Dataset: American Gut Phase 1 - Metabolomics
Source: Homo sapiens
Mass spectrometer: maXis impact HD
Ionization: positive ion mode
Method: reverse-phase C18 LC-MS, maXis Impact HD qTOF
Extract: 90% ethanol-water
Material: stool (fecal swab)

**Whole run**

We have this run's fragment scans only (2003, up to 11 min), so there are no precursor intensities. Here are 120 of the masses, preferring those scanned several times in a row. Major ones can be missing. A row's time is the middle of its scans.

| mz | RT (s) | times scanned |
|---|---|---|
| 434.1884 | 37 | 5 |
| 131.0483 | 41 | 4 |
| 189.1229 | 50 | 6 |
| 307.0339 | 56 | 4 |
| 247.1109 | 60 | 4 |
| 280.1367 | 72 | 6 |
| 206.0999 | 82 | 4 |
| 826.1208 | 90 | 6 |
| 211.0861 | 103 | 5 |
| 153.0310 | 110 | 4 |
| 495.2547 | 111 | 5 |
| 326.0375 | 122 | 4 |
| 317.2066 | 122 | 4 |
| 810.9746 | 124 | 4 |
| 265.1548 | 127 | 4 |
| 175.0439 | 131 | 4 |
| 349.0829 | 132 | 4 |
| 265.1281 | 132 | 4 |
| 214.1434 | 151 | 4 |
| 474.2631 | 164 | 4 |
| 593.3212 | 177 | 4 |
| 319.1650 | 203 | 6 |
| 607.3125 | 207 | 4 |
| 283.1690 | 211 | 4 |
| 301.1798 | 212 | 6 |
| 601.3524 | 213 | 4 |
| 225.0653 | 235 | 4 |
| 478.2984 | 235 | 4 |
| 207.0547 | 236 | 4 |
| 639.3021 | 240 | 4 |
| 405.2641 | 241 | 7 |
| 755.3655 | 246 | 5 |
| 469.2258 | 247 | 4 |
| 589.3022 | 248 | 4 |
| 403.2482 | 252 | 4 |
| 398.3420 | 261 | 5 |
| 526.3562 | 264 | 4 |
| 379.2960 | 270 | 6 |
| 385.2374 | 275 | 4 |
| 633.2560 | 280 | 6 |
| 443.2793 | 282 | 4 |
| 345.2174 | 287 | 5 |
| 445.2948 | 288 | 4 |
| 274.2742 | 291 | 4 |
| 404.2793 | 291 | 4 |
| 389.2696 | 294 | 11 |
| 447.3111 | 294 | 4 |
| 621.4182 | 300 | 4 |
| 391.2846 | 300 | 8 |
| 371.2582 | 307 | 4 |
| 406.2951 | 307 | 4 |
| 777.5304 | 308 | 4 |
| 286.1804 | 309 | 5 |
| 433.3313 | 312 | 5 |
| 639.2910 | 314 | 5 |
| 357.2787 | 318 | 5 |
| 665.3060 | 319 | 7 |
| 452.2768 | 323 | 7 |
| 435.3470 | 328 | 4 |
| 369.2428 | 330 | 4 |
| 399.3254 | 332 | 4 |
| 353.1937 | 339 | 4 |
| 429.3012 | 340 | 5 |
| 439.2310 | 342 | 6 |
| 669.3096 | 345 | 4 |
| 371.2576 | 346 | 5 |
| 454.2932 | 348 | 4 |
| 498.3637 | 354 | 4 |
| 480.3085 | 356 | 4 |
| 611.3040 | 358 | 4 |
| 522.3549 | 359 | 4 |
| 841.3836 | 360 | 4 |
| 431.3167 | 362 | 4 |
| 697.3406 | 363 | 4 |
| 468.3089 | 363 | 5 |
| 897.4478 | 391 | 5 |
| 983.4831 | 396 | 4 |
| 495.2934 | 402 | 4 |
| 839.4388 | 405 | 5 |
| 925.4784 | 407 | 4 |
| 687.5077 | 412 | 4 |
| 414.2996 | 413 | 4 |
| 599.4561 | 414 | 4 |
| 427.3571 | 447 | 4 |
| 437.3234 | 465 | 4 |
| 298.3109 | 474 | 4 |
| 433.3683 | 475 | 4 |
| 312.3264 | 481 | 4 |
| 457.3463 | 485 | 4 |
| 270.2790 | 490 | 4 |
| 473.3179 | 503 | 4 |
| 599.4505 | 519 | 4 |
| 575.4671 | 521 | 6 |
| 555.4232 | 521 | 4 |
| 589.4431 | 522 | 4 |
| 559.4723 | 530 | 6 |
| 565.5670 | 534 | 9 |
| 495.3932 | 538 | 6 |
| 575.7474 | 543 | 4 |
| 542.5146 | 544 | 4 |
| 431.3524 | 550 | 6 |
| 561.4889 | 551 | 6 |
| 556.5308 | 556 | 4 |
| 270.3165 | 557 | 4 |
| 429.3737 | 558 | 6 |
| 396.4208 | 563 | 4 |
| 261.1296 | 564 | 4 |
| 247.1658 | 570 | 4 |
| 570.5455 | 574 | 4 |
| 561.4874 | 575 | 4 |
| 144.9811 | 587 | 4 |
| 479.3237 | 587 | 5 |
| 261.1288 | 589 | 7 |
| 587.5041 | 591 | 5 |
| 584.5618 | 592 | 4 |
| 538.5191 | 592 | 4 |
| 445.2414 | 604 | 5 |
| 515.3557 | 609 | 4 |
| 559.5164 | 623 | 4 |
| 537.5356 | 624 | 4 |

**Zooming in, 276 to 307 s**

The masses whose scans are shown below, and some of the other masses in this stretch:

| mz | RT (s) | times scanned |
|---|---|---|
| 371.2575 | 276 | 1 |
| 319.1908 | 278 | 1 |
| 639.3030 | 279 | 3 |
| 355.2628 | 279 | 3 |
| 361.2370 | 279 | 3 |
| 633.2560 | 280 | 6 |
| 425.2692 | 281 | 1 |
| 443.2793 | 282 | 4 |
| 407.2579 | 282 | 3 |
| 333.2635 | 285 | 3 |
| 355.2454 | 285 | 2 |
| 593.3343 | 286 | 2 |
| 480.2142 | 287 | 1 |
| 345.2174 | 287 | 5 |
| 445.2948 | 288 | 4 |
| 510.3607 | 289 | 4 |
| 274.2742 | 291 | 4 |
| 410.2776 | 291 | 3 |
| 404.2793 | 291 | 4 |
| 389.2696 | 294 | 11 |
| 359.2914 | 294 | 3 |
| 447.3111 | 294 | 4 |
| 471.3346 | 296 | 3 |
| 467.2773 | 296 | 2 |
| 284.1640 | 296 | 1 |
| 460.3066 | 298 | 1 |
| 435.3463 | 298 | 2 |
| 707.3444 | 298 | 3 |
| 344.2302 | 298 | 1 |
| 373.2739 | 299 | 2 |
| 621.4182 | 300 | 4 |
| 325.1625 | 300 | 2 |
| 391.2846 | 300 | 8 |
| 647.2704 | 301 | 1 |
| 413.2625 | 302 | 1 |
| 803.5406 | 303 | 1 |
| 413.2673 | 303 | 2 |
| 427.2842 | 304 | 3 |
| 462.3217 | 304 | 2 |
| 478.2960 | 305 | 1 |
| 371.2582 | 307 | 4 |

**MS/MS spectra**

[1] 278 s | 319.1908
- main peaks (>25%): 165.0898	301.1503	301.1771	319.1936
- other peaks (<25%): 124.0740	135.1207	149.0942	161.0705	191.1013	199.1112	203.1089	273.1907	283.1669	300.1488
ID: Ion formula C19H27O4+; adduct and structure open. Much of the strong signal is not assigned to this ion.

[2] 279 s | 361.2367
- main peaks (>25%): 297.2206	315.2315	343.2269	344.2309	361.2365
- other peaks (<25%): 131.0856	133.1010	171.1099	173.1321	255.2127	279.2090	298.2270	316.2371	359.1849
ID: C22H33O4+; most likely C22H32O4 as [M+H]+. No structure assigned.
Ranked candidates for C22H32O4 [M+H]+:
CC(C(=O)O)C1CCC2C3CCC4CC5CCC4(C)C3(O5)C(=O)CC12C 0.10
CC(=O)C1(O)CCC2C3CC=C4CC(OC=O)CCC4(C)C3CCC21C 0.03
CC(=O)C1(C(=O)O)CCC2C3CC=C4CC(O)CCC4(C)C3CCC21C 0.03
none of these 0.84
Assigned peaks:
131.0856: C10H11+
133.1010: C10H13+
173.1321: C13H17+
279.2090: C21H27+
297.2206: C21H29O+ loss of CH2O2 + H2O
298.2270: C21H30O+•
315.2315: C21H31O2+ loss of CH2O2
343.2269: C22H31O3+ loss of H2O
361.2365: C22H33O4+ (precursor)

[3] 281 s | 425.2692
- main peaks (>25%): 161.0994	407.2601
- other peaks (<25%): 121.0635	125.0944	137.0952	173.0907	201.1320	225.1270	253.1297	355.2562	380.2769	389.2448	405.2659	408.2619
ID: Ion formula probably C27H37O4+. Much of the strong signal is not assigned to this ion.

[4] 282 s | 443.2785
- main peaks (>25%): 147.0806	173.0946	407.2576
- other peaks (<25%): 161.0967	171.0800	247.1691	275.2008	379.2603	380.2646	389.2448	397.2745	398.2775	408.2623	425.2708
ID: C27H39O5+; most likely C27H38O5 as [M+H]+. No structure assigned.
Assigned peaks:
147.0806: C10H11O+
171.0800: C12H11O+
173.0946: C12H13O+
247.1691: C16H23O2+
275.2008: C18H27O2+
379.2603: C26H35O2+ loss of CH2O2 + H2O
389.2448: C27H33O2+ loss of 3 H2O
407.2576: C27H35O3+ loss of 2 H2O

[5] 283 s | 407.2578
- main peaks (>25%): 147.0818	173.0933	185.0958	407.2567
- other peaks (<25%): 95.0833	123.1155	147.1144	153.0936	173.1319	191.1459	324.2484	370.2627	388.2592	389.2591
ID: Ion formula probably C27H35O3+. This scan alone may not settle the call.

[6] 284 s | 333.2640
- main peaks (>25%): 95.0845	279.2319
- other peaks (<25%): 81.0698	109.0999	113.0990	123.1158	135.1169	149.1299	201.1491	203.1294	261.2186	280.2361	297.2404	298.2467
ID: C18H37O5+; most likely C18H36O5 as [M+H]+. No structure assigned.
Ranked candidates for C18H36O5 [M+H]+:
10,11,12-trihydroxyoctadecanoic acid, CCCCCCC(O)C(O)C(O)CCCCCCCCC(=O)O 0.09
9,11,12-trihydroxyoctadecanoic acid, CCCCCCC(O)C(O)CC(O)CCCCCCCC(=O)O 0.04
9,10,12-trihydroxyoctadecanoic acid, CCCCCCC(O)CC(O)C(O)CCCCCCCC(=O)O 0.04
Isophloionolic acid, O=C(O)CCCCCCCC(O)C(O)CCCCCCCCO 0.03
none of these 0.80
Assigned peaks:
81.0698: C6H9+
95.0845: C7H11+
109.0999: C8H13+
123.1158: C9H15+
135.1169: C10H15+
279.2319: C18H31O2+ loss of 3 H2O
297.2404: C18H33O3+ loss of 2 H2O

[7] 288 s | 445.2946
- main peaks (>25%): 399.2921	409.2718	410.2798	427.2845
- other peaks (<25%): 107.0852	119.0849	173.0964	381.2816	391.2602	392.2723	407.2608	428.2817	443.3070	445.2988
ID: Ion formula C27H41O5+; adduct and structure open.
Assigned peaks:
107.0852: C8H11+
119.0849: C9H11+
391.2602: C27H35O2+ loss of 3 H2O
409.2718: C27H37O3+ loss of 2 H2O
410.2798: C27H38O3+•
427.2845: C27H39O4+ loss of H2O

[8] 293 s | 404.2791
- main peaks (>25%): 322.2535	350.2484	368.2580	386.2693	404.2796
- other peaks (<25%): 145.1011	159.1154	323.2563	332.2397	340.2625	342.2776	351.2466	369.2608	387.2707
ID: Ion formula C24H38NO4+; adduct and structure open. Class: Steroids and steroid derivatives.
Assigned peaks:
145.1011: C11H13+
159.1154: C12H15+
322.2535: C23H32N+
340.2625: C23H34NO+ loss of CH2O2 + H2O
342.2776: C23H36NO+ loss of CH2O3
350.2484: C24H32NO+ loss of 3 H2O
368.2580: C24H34NO2+ loss of 2 H2O
386.2693: C24H36NO3+ loss of H2O
404.2796: C24H38NO4+ (precursor)

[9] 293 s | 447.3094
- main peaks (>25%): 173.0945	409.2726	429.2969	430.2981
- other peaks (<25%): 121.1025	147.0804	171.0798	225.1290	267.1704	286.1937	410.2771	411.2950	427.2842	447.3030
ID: Ion formula probably C27H43O5+.

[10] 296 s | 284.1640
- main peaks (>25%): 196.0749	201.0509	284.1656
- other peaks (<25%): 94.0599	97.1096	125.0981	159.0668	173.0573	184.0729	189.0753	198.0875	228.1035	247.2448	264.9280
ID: Unknown.

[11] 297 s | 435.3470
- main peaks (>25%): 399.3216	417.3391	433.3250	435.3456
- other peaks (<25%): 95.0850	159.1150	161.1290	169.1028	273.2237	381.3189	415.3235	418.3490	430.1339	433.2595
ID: Ion formula probably C27H47O4+.

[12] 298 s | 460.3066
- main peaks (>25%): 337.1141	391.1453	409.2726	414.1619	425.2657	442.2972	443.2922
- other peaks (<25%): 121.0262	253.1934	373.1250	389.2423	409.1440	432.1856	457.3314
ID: Ion formula probably C27H42NO5+. This scan alone may not settle the call. Much of the strong signal is not assigned to this ion.

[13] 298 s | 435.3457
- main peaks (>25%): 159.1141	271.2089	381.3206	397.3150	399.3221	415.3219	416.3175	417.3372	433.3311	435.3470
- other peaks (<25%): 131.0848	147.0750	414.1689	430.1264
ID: Ion formula C27H47O4+; adduct and structure open.

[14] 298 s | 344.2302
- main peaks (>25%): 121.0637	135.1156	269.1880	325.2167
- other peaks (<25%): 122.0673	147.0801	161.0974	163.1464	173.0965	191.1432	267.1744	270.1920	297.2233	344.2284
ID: Fragments with one fitting formula: 135.1156 C10H15+.

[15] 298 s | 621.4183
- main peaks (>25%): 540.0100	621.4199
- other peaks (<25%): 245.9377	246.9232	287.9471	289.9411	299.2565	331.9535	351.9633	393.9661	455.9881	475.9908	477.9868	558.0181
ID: Ion formula probably C30H62NaO11+. This ion alone may not settle the call. Much of the strong signal is not assigned to this ion.

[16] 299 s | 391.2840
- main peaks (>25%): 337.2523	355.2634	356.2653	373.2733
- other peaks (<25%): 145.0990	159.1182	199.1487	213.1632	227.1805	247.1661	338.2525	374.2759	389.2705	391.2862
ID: Ion formula C24H39O4+; adduct and structure open. This scan alone may not settle the call.
Assigned peaks:
213.1632: C16H21+
337.2523: C24H33O+ loss of 3 H2O
355.2634: C24H35O2+ loss of 2 H2O
373.2733: C24H37O3+ loss of H2O
391.2862: C24H39O4+ (precursor)

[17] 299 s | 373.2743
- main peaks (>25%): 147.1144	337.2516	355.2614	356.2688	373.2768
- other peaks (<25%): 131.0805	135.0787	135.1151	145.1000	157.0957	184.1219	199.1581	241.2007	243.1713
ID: Ion formula C24H37O3+; adduct and structure open.

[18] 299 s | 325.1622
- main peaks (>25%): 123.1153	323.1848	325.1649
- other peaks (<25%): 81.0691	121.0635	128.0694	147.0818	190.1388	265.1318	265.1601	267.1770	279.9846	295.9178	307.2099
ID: Fragments with one fitting formula: 81.0691 C6H9+.

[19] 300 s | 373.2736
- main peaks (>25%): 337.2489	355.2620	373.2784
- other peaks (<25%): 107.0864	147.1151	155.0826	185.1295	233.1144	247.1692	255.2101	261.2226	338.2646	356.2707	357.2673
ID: Ion formula C24H37O3+; adduct and structure open.

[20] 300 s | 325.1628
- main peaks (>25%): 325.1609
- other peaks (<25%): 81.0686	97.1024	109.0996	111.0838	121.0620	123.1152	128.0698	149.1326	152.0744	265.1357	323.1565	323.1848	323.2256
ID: Ion formula probably C15H26NaO6+. This scan alone may not settle the call.

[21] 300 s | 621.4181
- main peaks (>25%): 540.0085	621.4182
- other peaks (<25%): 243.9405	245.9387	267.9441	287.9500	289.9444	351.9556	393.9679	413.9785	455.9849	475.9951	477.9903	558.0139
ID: Ion formula probably C30H62NaO11+. This ion alone may not settle the call. Much of the strong signal is not assigned to this ion.

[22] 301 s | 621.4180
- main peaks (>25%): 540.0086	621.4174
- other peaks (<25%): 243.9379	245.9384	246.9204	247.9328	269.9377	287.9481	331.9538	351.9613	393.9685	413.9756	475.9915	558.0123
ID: Ion formula probably C30H62NaO11+. This ion alone may not settle the call. Much of the strong signal is not assigned to this ion.

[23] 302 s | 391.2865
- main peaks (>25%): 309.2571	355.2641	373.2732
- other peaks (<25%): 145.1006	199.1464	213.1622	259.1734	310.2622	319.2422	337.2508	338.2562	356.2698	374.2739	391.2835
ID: Tentatively 12-Ketolithocholic acid, CC(CCC(=O)O)C1CCC2C3CCC4CC(O)CCC4(C)C3CC(=O)C12C (C24H38O4, [M+H]+). Class: Steroids and steroid derivatives.
Ranked candidates for C24H38O4 [M+H]+:
12-Ketolithocholic acid, CC(CCC(=O)O)C1CCC2C3CCC4CC(O)CCC4(C)C3CC(=O)C12C 0.59
CC(CCC(=O)O)C1CCC2C3CCC4CCCCC4(C)C3C(=O)C(O)C12C 0.07
3beta-Hydroxy-11-oxo-5beta-cholan-24-oic Acid, CC(CCC(=O)O)C1CCC2C3CCC4CC(O)CCC4(C)C3C(=O)CC12C 0.04
3a,7k-chenodeoxy-cholic-acid, CC(CCC(=O)O)C1CCC2C3C(=O)CC4CC(O)CCC4(C)C3CCC12C 0.04
7beta-Hydroxy-12-oxo-5beta-cholan-24-oic Acid, CC(CCC(=O)O)C1CCC2C3C(O)CC4CCCCC4(C)C3CC(=O)C12C 0.04
none of these 0.22
Assigned peaks:
145.1006: C11H13+
199.1464: C15H19+
213.1622: C16H21+
309.2571: C23H33+
319.2422: C24H31+
337.2508: C24H33O+ loss of 3 H2O
373.2732: C24H37O3+ loss of H2O
391.2835: C24H39O4+ (precursor)

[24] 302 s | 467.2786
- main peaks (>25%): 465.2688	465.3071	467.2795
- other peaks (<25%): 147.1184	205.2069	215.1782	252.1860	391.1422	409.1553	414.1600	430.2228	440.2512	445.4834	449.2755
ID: Not annotated.

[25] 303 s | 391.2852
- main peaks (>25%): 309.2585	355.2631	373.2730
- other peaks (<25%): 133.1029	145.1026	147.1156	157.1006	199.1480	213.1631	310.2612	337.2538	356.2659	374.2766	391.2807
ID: Tentatively 12-Ketolithocholic acid, CC(CCC(=O)O)C1CCC2C3CCC4CC(O)CCC4(C)C3CC(=O)C12C (C24H38O4, [M+H]+). Class: Steroids and steroid derivatives.
Ranked candidates for C24H38O4 [M+H]+:
12-Ketolithocholic acid, CC(CCC(=O)O)C1CCC2C3CCC4CC(O)CCC4(C)C3CC(=O)C12C 0.59
CC(CCC(=O)O)C1CCC2C3CCC4CCCCC4(C)C3C(=O)C(O)C12C 0.07
3beta-Hydroxy-11-oxo-5beta-cholan-24-oic Acid, CC(CCC(=O)O)C1CCC2C3CCC4CC(O)CCC4(C)C3C(=O)CC12C 0.04
3a,7k-chenodeoxy-cholic-acid, CC(CCC(=O)O)C1CCC2C3C(=O)CC4CC(O)CCC4(C)C3CCC12C 0.04
7beta-Hydroxy-12-oxo-5beta-cholan-24-oic Acid, CC(CCC(=O)O)C1CCC2C3C(O)CC4CCCCC4(C)C3CC(=O)C12C 0.04
none of these 0.22
Assigned peaks:
147.1156: C11H15+
157.1006: C12H13+
199.1480: C15H19+
213.1631: C16H21+
355.2631: C24H35O2+ loss of 2 H2O
373.2730: C24H37O3+ loss of H2O
391.2807: C24H39O4+ (precursor)

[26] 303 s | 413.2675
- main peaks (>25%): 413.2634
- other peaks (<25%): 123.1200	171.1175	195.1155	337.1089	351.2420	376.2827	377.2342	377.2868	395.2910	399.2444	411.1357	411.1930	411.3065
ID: Elutes with scan 23, and together they fit one molecule, C24H38O4, as [M+H]+ there and [M+Na]+ here. The ion is then C24H38NaO4+.

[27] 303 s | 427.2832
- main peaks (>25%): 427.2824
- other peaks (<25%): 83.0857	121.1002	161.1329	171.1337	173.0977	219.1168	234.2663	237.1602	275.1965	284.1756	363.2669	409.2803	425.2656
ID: Ion formula probably C27H39O4+. This scan alone may not settle the call.

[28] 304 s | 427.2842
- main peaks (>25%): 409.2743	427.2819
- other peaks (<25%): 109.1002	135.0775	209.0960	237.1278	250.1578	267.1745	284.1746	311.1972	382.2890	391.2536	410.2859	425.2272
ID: Ion formula probably C27H39O4+.

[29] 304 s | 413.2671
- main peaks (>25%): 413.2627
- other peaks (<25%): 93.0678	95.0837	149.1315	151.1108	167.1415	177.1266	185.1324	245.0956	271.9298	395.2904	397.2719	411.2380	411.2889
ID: Comes out with scan 23, and the two masses fit one molecule, C24H38O4, as [M+H]+ there and [M+Na]+ here. The ion is then C24H38NaO4+.

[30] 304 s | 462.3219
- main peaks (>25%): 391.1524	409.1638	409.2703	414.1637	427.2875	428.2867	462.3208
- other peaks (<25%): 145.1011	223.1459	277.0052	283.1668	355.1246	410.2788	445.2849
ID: Ion formula probably C27H44NO5+.

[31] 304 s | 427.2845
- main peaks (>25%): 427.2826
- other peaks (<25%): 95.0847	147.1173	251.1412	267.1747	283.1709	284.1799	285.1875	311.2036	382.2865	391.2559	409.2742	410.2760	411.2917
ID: Ion formula probably C27H39O4+.

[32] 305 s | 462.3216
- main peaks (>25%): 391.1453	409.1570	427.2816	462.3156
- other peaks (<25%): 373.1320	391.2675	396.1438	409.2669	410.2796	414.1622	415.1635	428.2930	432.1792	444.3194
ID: Ion formula probably C27H44NO5+. Much of the strong signal is not assigned to this ion.

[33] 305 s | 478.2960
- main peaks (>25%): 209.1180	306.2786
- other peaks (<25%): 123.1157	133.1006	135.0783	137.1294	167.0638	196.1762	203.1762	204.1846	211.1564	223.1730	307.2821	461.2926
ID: Fragments with one fitting formula: 133.1006 C10H13+, 123.1157 C9H15+.

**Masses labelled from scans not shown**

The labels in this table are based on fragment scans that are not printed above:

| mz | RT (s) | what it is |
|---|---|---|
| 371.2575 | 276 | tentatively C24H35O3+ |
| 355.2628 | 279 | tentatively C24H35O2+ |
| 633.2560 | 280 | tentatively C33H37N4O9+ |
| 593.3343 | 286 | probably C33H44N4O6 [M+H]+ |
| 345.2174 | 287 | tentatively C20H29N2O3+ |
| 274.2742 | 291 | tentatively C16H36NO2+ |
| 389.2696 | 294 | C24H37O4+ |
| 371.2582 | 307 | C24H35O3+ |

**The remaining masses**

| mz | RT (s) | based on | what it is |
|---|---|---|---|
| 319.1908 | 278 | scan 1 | probably C19H27O4+ (the spectrum may be mixed) |
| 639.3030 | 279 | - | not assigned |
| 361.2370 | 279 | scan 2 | probably C22H32O4 [M+H]+ |
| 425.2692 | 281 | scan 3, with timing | probably [M+H-H2O]+ of the molecule that gives 443.2793 (C27H38O5) |
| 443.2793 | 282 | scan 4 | probably C27H38O5 [M+H]+ |
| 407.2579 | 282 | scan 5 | tentatively C27H35O3+ |
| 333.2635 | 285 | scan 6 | probably C18H36O5 [M+H]+ |
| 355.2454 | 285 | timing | probably [M+Na]+ of the molecule that gives 333.2635 (C18H36O5) |
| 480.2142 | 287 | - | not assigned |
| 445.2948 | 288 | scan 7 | C27H41O5+ |
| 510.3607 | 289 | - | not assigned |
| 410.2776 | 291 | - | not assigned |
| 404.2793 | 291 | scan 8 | C24H38NO4+ |
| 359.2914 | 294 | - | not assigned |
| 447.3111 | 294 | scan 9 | tentatively C27H43O5+ |
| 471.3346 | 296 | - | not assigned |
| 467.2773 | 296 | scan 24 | not assigned |
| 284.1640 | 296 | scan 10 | not assigned |
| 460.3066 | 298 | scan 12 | tentatively C27H42NO5+ (the spectrum may be mixed) |
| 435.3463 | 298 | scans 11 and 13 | tentatively C27H47O4+ |
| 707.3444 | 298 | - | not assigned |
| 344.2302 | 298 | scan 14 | not assigned |
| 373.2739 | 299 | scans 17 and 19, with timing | probably [M+H-H2O]+ of the molecule that gives 391.2846 (tentatively 12-Ketolithocholic acid) |
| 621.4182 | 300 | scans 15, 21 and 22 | tentatively C30H62NaO11+ (the spectrum may be mixed) |
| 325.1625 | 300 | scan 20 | tentatively C15H26NaO6+ |
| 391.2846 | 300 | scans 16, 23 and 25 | tentatively 12-Ketolithocholic acid, C24H38O4 [M+H]+ |
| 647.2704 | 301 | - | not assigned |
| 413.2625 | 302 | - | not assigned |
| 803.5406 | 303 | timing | probably [2M+Na]+ of the molecule that gives 391.2846 (tentatively 12-Ketolithocholic acid) |
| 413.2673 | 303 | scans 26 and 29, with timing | probably [M+Na]+ of the molecule that gives 391.2846 (tentatively 12-Ketolithocholic acid) |
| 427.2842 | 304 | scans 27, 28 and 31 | tentatively C27H39O4+ |
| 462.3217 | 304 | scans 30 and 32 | tentatively C27H44NO5+ |
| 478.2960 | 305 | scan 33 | not assigned |

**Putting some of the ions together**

- At 282 s, 2 masses probably come from one molecule, C27H38O5: 443.2793 [M+H]+ and 425.2692 [M+H-H2O]+.
- At 285 s, 2 masses probably come from one molecule, C18H36O5: 333.2635 [M+H]+ and 355.2454 [M+Na]+.
- At 300 s, 4 masses probably come from one molecule, tentatively 12-Ketolithocholic acid (C24H38O4): 391.2846 [M+H]+, 413.2673 [M+Na]+, 373.2739 [M+H-H2O]+ and 803.5406 [2M+Na]+.